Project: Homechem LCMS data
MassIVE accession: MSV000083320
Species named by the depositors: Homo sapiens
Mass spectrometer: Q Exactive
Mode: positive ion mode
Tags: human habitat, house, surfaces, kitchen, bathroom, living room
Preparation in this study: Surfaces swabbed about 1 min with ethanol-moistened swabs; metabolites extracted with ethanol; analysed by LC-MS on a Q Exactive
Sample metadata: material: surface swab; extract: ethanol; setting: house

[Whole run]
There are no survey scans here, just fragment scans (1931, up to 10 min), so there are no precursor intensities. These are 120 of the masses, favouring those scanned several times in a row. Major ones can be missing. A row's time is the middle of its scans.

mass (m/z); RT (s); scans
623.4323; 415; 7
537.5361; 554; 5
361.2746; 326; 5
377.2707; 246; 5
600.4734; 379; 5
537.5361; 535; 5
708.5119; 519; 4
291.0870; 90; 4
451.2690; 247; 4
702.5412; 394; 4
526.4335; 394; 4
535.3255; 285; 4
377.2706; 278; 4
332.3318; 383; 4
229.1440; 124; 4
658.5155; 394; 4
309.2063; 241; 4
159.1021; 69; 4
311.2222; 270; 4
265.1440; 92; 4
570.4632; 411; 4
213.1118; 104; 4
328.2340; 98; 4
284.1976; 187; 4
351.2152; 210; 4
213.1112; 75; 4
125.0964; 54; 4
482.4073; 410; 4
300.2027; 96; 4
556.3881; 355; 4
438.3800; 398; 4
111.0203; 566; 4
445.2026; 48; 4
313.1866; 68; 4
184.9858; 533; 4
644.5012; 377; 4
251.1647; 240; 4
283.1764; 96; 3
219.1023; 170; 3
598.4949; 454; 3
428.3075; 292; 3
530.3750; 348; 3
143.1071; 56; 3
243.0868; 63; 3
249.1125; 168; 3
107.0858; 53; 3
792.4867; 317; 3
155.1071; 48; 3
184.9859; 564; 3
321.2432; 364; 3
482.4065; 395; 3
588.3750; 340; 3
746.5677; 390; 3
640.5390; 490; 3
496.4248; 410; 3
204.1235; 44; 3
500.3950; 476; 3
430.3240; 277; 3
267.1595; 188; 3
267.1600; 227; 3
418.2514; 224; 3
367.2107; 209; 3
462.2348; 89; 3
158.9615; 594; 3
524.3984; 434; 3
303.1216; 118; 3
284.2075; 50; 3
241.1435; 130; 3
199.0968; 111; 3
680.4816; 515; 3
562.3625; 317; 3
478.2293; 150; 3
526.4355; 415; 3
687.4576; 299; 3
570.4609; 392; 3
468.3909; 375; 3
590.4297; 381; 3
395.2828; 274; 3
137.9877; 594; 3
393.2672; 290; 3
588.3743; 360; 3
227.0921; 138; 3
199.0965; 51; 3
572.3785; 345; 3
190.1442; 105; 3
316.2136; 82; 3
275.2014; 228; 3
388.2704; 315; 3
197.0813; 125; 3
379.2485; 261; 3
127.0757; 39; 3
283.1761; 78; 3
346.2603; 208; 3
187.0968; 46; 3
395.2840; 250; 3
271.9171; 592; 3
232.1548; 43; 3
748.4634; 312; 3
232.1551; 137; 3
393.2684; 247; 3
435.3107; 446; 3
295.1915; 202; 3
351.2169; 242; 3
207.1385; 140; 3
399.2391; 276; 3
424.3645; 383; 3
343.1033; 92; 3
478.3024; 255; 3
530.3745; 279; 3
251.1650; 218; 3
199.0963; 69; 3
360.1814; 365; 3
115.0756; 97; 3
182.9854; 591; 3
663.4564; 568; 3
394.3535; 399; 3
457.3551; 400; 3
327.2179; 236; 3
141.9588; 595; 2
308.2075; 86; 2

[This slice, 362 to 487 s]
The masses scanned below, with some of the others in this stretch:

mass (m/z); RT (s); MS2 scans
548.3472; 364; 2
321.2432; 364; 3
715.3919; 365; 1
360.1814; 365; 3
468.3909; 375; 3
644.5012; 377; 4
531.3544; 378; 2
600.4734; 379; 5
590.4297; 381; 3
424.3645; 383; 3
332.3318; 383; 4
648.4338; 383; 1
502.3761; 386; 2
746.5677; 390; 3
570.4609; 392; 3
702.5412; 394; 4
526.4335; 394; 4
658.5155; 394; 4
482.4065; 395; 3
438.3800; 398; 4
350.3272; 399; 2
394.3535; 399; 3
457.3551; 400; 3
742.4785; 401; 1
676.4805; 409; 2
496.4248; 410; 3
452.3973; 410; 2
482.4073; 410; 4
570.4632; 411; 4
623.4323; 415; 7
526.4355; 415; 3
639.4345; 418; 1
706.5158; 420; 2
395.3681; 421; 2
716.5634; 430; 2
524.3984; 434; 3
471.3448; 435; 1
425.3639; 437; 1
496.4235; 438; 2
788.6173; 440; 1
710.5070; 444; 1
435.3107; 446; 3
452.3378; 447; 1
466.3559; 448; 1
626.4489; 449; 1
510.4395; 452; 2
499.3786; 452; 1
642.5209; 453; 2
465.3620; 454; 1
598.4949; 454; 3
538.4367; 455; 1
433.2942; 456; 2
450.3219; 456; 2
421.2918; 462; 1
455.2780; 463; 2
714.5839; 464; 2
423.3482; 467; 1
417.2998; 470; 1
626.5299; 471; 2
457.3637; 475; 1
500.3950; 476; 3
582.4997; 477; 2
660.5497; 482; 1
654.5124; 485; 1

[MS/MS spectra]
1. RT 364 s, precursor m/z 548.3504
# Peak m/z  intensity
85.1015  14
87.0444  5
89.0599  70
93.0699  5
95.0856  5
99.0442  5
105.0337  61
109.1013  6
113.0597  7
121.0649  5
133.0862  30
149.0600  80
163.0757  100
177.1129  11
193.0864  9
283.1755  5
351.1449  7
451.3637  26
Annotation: [M+NH4]+ of C24H50O10S; a weak lead is CCCCCCCCCCCCOCCOCCOCCOCCOCCOCCOS(=O)(=O)O or something close to it. (p = 0.54). Likely class: Organic sulfuric acids and derivatives. A better scan would help confirm this.
Peaks:
85.1015 = C6H13+
87.0444 = C4H7O2+
89.0599 = C4H9O2+
93.0699 = C7H9+
95.0856 = C7H11+
99.0442 = C5H7O2+
105.0337 = C7H5O+
109.1013 = C8H13+
113.0597 = C6H9O2+
121.0649 = C8H9O+
133.0862 = C6H13O3+
149.0600 = C9H9O2+
163.0757 = C10H11O2+
177.1129 = C8H17O4+
193.0864 = C11H13O3+
283.1755 = C12H27O7+
451.3637 = C24H51O7+ (loss of H3NO3S)

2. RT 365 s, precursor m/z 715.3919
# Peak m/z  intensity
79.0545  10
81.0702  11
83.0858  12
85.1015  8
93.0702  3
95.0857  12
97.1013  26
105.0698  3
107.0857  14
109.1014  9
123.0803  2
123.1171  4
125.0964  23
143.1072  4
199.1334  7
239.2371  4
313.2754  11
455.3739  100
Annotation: Candidate ion formulas, none certain: C36H59O14+ 0.67. The first would be C36H58O14 as [M+H]+. Assuming C36H59O14+: fragments: 455.3739 C27H51O5+, 313.2754 C19H37O3+, 239.2371 C16H31O+, 199.1334 C11H19O3+, 123.1171 C9H15+, 109.1014 C8H13+, 107.0857 C8H11+, 97.1013 C7H13+, 95.0857 C7H11+, 85.1015 C6H13+, 83.0858 C6H11+, 81.0702 C6H9+, 79.0545 C6H7+. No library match.

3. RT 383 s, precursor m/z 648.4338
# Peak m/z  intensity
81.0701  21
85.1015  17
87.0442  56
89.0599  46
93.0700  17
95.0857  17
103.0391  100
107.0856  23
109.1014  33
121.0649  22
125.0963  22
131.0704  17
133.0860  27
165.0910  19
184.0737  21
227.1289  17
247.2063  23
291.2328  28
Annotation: Best ion formula, uncertain: C33H62NO11+. (p = 0.84).
Peaks:
81.0701 = C6H9+
85.1015 = C6H13+
87.0442 = C4H7O2+
89.0599 = C4H9O2+
93.0700 = C7H9+
95.0857 = C7H11+
103.0391 = C4H7O3+
107.0856 = C8H11+
109.1014 = C8H13+
121.0649 = C8H9O+
131.0704 = C6H11O3+
133.0860 = C6H13O3+
165.0910 = C10H13O2+
227.1289 = C12H19O4+
247.2063 = C17H27O+
291.2328 = C19H31O2+

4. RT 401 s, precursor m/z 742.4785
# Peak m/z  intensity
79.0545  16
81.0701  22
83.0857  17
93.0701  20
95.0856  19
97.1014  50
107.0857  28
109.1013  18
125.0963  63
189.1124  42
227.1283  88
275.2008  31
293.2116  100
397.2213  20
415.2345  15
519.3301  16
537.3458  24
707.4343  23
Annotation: Fragments with one fitting formula: 109.1013 C8H13+, 107.0857 C8H11+, 97.1014 C7H13+, 95.0856 C7H11+, 93.0701 C7H9+, 83.0857 C6H11+, 81.0701 C6H9+, 79.0545 C6H7+. Candidate ion formulas, none certain: C39H68NO12+ 0.11. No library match.

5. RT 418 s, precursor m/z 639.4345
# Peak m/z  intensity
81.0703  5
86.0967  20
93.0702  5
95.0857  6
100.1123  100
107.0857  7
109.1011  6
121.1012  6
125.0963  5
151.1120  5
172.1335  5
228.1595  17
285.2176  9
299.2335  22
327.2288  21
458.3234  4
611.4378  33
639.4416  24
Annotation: Ion C33H59N4O8+, likely [M+H]+ of C33H58N4O8; structure open. A better scan would help confirm this. (p = 0.83).
Peaks:
81.0703 = C6H9+
86.0967 = C5H12N+
93.0702 = C7H9+
95.0857 = C7H11+
100.1123 = C6H14N+
107.0857 = C8H11+
109.1011 = C8H13+
151.1120 = C10H15O+
172.1335 = C9H18NO2+
228.1595 = C12H22NO3+
285.2176 = C15H29N2O3+
299.2335 = C16H31N2O3+
327.2288 = C17H31N2O4+
458.3234 = C23H44N3O6+ (loss of C10H15NO2)
611.4378 = C32H59N4O7+ (loss of CO)
639.4416 = precursor
Ranked candidates for C33H58N4O8 [M+H]+:
Sporidesmolide-I, CC(C)CC1N=C(O)C(C(C)C)N=C(O)C(C(C)C)OC(=O)C(CC(C)C)N(C)C(=O)C(C(C)C)N=C(O)C(C(C)C)OC1=O, p=0.27
CC(C)CC1NC(=O)C(C(C)C)NC(=O)CC(C)COC(=O)C(CC(C)C)N(C)C(=O)C(C(C)C)NC(=O)C(C(C)C)OC1=O, p=0.12
not listed, p=0.61

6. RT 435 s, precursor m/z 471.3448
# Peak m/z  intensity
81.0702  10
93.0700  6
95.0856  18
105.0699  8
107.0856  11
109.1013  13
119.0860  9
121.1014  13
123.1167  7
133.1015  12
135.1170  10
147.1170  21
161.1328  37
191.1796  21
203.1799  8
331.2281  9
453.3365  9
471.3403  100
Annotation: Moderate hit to 11-Keto-beta-boswellic acid, CC1CCC2(C)CCC3(C)C(=CC(=O)C4C5(C)CCC(O)C(C)(C(=O)O)C5CCC43C)C2C1C; C30H46O4 as [M+H]+. The formula is firmer than the structure. The isomer CC1CCC2(C)CCC3(C)C(=C2C1C)CC(=O)C1C2(C)CCC(O)C(C)(C(=O)O)C2CCC13C fits about as well.
Peaks:
81.0702 = C6H9+
93.0700 = C7H9+
95.0856 = C7H11+
105.0699 = C8H9+
107.0856 = C8H11+
109.1013 = C8H13+
119.0860 = C9H11+
123.1167 = C9H15+
133.1015 = C10H13+
135.1170 = C10H15+
147.1170 = C11H15+
161.1328 = C12H17+
191.1796 = C14H23+

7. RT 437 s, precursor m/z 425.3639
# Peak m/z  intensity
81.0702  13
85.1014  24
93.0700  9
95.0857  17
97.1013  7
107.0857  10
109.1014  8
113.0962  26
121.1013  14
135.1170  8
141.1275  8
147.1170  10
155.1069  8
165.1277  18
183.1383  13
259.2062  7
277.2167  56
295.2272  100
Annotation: C26H49O4+ fits the precursor's mass; [M+H]+ of C26H48O4. Structure not assigned.
Peaks:
81.0702 = C6H9+
85.1014 = C6H13+
93.0700 = C7H9+
95.0857 = C7H11+
97.1013 = C7H13+
107.0857 = C8H11+
109.1014 = C8H13+
113.0962 = C7H13O+
135.1170 = C10H15+
141.1275 = C9H17O+
147.1170 = C11H15+
155.1069 = C9H15O2+
165.1277 = C11H17O+
183.1383 = C11H19O2+
295.2272 = C18H31O3+ (loss of C8H18O)

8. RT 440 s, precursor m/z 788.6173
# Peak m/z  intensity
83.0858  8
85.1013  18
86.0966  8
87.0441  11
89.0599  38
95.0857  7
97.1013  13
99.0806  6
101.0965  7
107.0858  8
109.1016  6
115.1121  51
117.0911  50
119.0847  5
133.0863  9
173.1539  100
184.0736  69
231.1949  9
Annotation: [M+H]+ of PC 36:1, C44H86NO8P (rule-based lipid annotation).
Peaks:
83.0858 = C6H11+
85.1013 = C6H13+
86.0966 = C5H12N+
87.0441 = C4H7O2+
95.0857 = C7H11+
97.1013 = C7H13+
99.0806 = C6H11O+
101.0965 = C6H13O+
107.0858 = C8H11+
109.1016 = C8H13+
115.1121 = C7H15O+
117.0911 = C6H13O2+
173.1539 = C10H21O2+
184.0736 = C5H15NO4P+
231.1949 = C13H27O3+

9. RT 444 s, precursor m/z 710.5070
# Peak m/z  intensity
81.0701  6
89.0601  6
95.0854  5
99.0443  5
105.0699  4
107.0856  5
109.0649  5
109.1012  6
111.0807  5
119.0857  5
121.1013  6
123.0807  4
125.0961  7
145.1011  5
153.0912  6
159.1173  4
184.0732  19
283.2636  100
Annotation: Best ion formula, uncertain: C34H73NNaO12+. Another ion of the same compound would help confirm this. (p = 0.67).
Peaks:
81.0701 = C6H9+
89.0601 = C4H9O2+
95.0854 = C7H11+
99.0443 = C5H7O2+
105.0699 = C8H9+
107.0856 = C8H11+
109.0649 = C7H9O+
109.1012 = C8H13+
111.0807 = C7H11O+
119.0857 = C9H11+
123.0807 = C8H11O+
145.1011 = C11H13+
153.0912 = C9H13O2+
159.1173 = C12H15+
283.2636 = C18H35O2+

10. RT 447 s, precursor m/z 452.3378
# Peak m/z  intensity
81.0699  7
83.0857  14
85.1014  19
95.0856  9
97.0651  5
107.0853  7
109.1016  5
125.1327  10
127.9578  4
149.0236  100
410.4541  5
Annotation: Ion C26H46NO5+, likely [M+NH4]+ of C26H42O5; structure open. (p = 0.92).
Peaks:
81.0699 = C6H9+
83.0857 = C6H11+
85.1014 = C6H13+
95.0856 = C7H11+
97.0651 = C6H9O+
107.0853 = C8H11+
109.1016 = C8H13+
125.1327 = C9H17+
149.0236 = C8H5O3+

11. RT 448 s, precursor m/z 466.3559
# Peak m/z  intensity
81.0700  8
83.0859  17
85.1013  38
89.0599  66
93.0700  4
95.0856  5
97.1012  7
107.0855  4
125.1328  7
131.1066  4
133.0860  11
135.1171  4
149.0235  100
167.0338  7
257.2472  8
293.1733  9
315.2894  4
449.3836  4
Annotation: Fragments with one fitting formula: 125.1328 C9H17+, 97.1012 C7H13+, 95.0856 C7H11+, 89.0599 C4H9O2+, 85.1013 C6H13+, 83.0859 C6H11+, 81.0700 C6H9+. Possible markers: 89.0599 (polyethylene glycol unit). Formula: undetermined. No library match.

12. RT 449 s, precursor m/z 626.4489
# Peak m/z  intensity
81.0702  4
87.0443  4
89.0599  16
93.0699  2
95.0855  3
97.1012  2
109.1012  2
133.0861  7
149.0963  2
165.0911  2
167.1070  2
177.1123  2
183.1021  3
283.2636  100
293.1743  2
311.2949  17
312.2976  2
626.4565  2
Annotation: Fragments with one fitting formula: 89.0599 C4H9O2+. Possible markers: 89.0599 (polyethylene glycol unit). Candidate ion formulas, none certain: C31H64NO11+ 0.32. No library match.

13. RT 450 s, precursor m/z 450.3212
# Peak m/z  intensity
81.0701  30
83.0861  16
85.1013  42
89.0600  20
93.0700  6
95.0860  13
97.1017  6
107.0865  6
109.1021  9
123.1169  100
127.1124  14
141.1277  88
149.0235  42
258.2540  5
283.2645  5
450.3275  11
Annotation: Ion C26H44NO5+, likely [M+NH4]+ of C26H40O5; structure open. (p = 0.93).
Peaks:
81.0701 = C6H9+
83.0861 = C6H11+
85.1013 = C6H13+
93.0700 = C7H9+
95.0860 = C7H11+
97.1017 = C7H13+
107.0865 = C8H11+
109.1021 = C8H13+
123.1169 = C9H15+
127.1124 = C8H15O+
141.1277 = C9H17O+
149.0235 = C8H5O3+
283.2645 = C18H35O2+ (loss of C8H9NO3)
450.3275 = precursor

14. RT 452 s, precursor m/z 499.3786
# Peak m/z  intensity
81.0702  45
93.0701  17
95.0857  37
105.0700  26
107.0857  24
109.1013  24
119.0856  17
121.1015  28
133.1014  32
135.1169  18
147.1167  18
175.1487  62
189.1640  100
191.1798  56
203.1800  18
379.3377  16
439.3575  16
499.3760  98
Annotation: [M+H]+ of C32H50O4. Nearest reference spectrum Ursolic acid 3-acetate, O=C(O)C12CCC(C)C(C)C1C1=CCC3C4(C)CCC(OC(C)=O)C(C)(C)C4CCC3(C)C1(C)CC2; the fit is partial, so an isomer is as likely. Could also be Oleanolic acid 3-acetate (CC(=O)OC1CCC2(C)C(CCC3(C)C2CC=C2C4CC(C)(C)CCC4(C(=O)O)CCC23C)C1(C)C).
Peaks:
81.0702 = C6H9+
93.0701 = C7H9+
95.0857 = C7H11+
105.0700 = C8H9+
107.0857 = C8H11+
109.1013 = C8H13+
119.0856 = C9H11+
133.1014 = C10H13+
135.1169 = C10H15+
147.1167 = C11H15+
175.1487 = C13H19+
189.1640 = C14H21+
191.1798 = C14H23+
203.1800 = C15H23+
439.3575 = C30H47O2+ (loss of C2H4O2)
499.3760 = precursor

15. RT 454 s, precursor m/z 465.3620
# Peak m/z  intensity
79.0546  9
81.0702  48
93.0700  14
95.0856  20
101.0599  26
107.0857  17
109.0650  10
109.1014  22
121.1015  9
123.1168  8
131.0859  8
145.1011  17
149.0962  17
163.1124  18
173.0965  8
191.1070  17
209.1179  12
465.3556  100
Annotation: Fragments with one fitting formula: 163.1124 C11H15O+, 145.1011 C11H13+, 131.0859 C10H11+, 123.1168 C9H15+, 109.1014 C8H13+, 109.0650 C7H9O+, 107.0857 C8H11+, 95.0856 C7H11+, 93.0700 C7H9+, 81.0702 C6H9+, 79.0546 C6H7+. Candidate ion formulas, none certain: C25H53O5S+ 0.33. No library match.

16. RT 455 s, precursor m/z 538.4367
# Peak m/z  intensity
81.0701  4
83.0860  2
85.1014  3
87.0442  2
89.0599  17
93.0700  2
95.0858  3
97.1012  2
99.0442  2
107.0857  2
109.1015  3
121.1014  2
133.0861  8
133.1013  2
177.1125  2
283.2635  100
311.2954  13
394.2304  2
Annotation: Fragments with one fitting formula: 89.0599 C4H9O2+. Possible markers: 89.0599 (polyethylene glycol unit). Candidate ion formulas, none certain: C34H56N3O2+ 0.09. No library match.

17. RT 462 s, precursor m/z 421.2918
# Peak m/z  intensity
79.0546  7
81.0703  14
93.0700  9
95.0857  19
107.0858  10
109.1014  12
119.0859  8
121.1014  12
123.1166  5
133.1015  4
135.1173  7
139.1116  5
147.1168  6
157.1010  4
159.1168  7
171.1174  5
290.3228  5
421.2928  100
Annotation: Ion C23H42NaO5+, likely [M+Na]+ of C23H42O5; structure open. Another ion of the same compound would help confirm this. (p = 0.81).
Peaks:
79.0546 = C6H7+
81.0703 = C6H9+
93.0700 = C7H9+
95.0857 = C7H11+
107.0858 = C8H11+
109.1014 = C8H13+
119.0859 = C9H11+
123.1166 = C9H15+
133.1015 = C10H13+
135.1173 = C10H15+
139.1116 = C9H15O+
147.1168 = C11H15+
157.1010 = C12H13+
159.1168 = C12H15+
171.1174 = C13H15+
421.2928 = precursor

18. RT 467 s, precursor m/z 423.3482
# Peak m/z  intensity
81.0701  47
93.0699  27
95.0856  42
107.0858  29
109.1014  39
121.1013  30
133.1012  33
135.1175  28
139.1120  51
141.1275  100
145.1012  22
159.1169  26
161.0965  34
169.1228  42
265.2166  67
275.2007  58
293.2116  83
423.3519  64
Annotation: Candidate ion formulas, none certain: C26H47O4+ 0.89. Assuming C26H47O4+: fragments: 293.2116 C18H29O3+, 265.2166 C17H29O2+, 169.1228 C10H17O2+, 161.0965 C11H13O+, 159.1169 C12H15+, 145.1012 C11H13+, 141.1275 C9H17O+, 139.1120 C9H15O+, 135.1175 C10H15+, 133.1012 C10H13+, 109.1014 C8H13+, 107.0858 C8H11+, 95.0856 C7H11+, 93.0699 C7H9+, 81.0701 C6H9+. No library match. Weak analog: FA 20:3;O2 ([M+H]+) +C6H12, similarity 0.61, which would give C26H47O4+.

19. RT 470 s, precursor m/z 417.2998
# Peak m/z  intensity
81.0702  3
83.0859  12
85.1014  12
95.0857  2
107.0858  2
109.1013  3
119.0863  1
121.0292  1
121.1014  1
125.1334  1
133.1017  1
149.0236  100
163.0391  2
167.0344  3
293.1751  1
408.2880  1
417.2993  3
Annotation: Ion C26H41O4+, likely [M+H]+ of C26H40O4; structure open. (p = 0.78).
Peaks:
83.0859 = C6H11+
85.1014 = C6H13+
149.0236 = C8H5O3+
417.2993 = precursor
Ranked candidates for C26H40O4 [M+H]+:
CCCCCC=CCCOC(=O)c1ccccc1C(=O)OCCCCCCCCC (in silico), p=0.13
not listed, p=0.87

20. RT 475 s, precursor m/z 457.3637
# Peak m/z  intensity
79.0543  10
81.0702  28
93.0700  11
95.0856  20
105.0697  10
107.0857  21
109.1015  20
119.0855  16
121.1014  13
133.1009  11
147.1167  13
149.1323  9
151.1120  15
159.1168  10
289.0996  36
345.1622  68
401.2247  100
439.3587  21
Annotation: Fragments with one fitting formula: 159.1168 C12H15+, 151.1120 C10H15O+, 149.1323 C11H17+, 147.1167 C11H15+, 133.1009 C10H13+, 119.0855 C9H11+, 109.1015 C8H13+, 107.0857 C8H11+, 105.0697 C8H9+, 95.0856 C7H11+, 93.0700 C7H9+, 81.0702 C6H9+, 79.0543 C6H7+. Formula: undetermined. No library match.

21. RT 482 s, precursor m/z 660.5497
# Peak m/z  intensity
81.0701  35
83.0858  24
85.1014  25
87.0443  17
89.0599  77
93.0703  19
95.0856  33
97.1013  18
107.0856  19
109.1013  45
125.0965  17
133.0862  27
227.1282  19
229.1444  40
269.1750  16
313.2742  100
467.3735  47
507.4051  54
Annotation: Fragments with one fitting formula: 133.0862 C6H13O3+, 109.1013 C8H13+, 107.0856 C8H11+, 97.1013 C7H13+, 95.0856 C7H11+, 93.0703 C7H9+, 89.0599 C4H9O2+, 87.0443 C4H7O2+, 85.1014 C6H13+, 83.0858 C6H11+, 81.0701 C6H9+. Possible markers: 133.0862 (polyethylene glycol unit), 89.0599 (polyethylene glycol unit). Formula: undetermined. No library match.

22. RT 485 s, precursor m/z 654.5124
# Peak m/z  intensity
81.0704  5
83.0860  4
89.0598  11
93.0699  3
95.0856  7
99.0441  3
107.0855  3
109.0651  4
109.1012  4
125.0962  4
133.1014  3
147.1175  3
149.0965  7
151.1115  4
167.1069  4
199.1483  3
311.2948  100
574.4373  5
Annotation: Best ion formula, uncertain: C34H72NO10+. A better scan would help confirm this. (p = 0.65).
Peaks:
81.0704 = C6H9+
95.0856 = C7H11+
109.0651 = C7H9O+
109.1012 = C8H13+
149.0965 = C10H13O+
151.1115 = C10H15O+
311.2948 = C20H39O2+
Ranked candidates for C34H68O10 [M+NH4]+:
CCCCCCCCCCCCCCCCCC(=O)OCCOCCOCCOCCOCCOCCOCCOCCO, p=0.25
CCCCCCCCCCCCOCCOCCOCCOCCOCCOCCOCCOCCOC(=O)CCCCC, p=0.15
not listed, p=0.60

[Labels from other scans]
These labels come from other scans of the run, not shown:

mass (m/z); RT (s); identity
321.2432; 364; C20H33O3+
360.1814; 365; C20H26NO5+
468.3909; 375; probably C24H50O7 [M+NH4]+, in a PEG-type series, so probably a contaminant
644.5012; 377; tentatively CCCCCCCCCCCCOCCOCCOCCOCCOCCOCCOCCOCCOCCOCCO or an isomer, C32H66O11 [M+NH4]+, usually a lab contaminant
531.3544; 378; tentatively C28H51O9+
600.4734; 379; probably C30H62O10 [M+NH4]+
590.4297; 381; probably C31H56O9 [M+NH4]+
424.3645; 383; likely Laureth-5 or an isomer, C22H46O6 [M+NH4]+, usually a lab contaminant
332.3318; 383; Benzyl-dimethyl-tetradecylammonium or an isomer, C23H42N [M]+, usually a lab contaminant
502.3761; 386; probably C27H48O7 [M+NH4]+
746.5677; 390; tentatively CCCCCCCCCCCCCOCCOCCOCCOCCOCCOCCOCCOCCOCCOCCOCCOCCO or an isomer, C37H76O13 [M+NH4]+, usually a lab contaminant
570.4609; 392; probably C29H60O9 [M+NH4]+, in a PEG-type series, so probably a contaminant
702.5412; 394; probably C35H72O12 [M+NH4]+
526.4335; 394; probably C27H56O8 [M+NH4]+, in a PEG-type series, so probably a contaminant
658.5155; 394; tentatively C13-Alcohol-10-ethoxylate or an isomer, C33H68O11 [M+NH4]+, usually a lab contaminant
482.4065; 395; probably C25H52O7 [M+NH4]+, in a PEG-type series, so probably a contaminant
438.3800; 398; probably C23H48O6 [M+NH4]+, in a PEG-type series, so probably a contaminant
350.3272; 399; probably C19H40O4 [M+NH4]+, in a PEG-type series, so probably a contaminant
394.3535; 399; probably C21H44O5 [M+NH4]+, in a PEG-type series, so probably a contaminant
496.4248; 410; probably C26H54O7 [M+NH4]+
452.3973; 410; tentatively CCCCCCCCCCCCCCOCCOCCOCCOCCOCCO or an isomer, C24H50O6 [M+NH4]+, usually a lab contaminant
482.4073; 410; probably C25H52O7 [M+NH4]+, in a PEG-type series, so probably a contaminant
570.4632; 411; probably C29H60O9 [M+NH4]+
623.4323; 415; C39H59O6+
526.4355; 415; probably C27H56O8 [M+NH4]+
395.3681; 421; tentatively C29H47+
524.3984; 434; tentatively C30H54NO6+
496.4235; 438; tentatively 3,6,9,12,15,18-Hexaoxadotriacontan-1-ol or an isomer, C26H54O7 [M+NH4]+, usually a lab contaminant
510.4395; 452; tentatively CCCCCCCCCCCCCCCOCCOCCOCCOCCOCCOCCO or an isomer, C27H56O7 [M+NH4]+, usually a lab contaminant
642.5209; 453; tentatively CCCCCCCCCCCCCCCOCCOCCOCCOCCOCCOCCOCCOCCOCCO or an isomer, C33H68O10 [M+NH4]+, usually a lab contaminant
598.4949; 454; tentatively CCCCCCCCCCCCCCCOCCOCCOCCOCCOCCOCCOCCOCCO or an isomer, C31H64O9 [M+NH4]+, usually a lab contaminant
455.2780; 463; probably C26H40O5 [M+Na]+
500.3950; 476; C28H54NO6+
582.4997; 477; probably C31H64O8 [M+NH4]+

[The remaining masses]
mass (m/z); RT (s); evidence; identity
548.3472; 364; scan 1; tentatively CCCCCCCCCCCCOCCOCCOCCOCCOCCOCCOS(=O)(=O)O or an isomer, C24H50O10S [M+NH4]+, usually a lab contaminant
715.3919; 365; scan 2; no label
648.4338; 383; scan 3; tentatively C33H62NO11+
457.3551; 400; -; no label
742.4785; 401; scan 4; no label
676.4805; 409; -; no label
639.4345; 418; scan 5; probably C33H58N4O8 [M+H]+
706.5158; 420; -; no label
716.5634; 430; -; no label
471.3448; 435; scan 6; tentatively 11-Keto-beta-boswellic acid or an isomer, C30H46O4 [M+H]+
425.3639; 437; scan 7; probably C26H48O4 [M+H]+
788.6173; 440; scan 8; PC 36:1, C44H86NO8P [M+H]+
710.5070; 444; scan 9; tentatively C34H73NNaO12+
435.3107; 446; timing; probably [M+H]+ of the molecule that gives 452.3378 (C26H42O5)
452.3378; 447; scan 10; probably C26H42O5 [M+NH4]+
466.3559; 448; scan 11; no label
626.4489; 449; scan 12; no label
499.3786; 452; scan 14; tentatively Ursolic acid 3-acetate or an isomer, C32H50O4 [M+H]+
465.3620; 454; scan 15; no label
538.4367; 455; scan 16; no label
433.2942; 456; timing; probably [M+H]+ of the molecule that gives 450.3219 (C26H40O5)
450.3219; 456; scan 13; probably C26H40O5 [M+NH4]+
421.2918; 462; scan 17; probably C23H42O5 [M+Na]+
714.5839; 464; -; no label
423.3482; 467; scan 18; no label
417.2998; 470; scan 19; probably C26H40O4 [M+H]+
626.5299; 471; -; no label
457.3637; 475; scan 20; no label
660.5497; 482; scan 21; no label
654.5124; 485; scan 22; tentatively C34H72NO10+

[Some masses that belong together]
- At 447 s, 2 masses probably come from one molecule, C26H42O5: 452.3378 [M+NH4]+ and 435.3107 [M+H]+.
- At 456 s, 2 masses probably come from one molecule, C26H40O5: 450.3219 [M+NH4]+ and 433.2942 [M+H]+.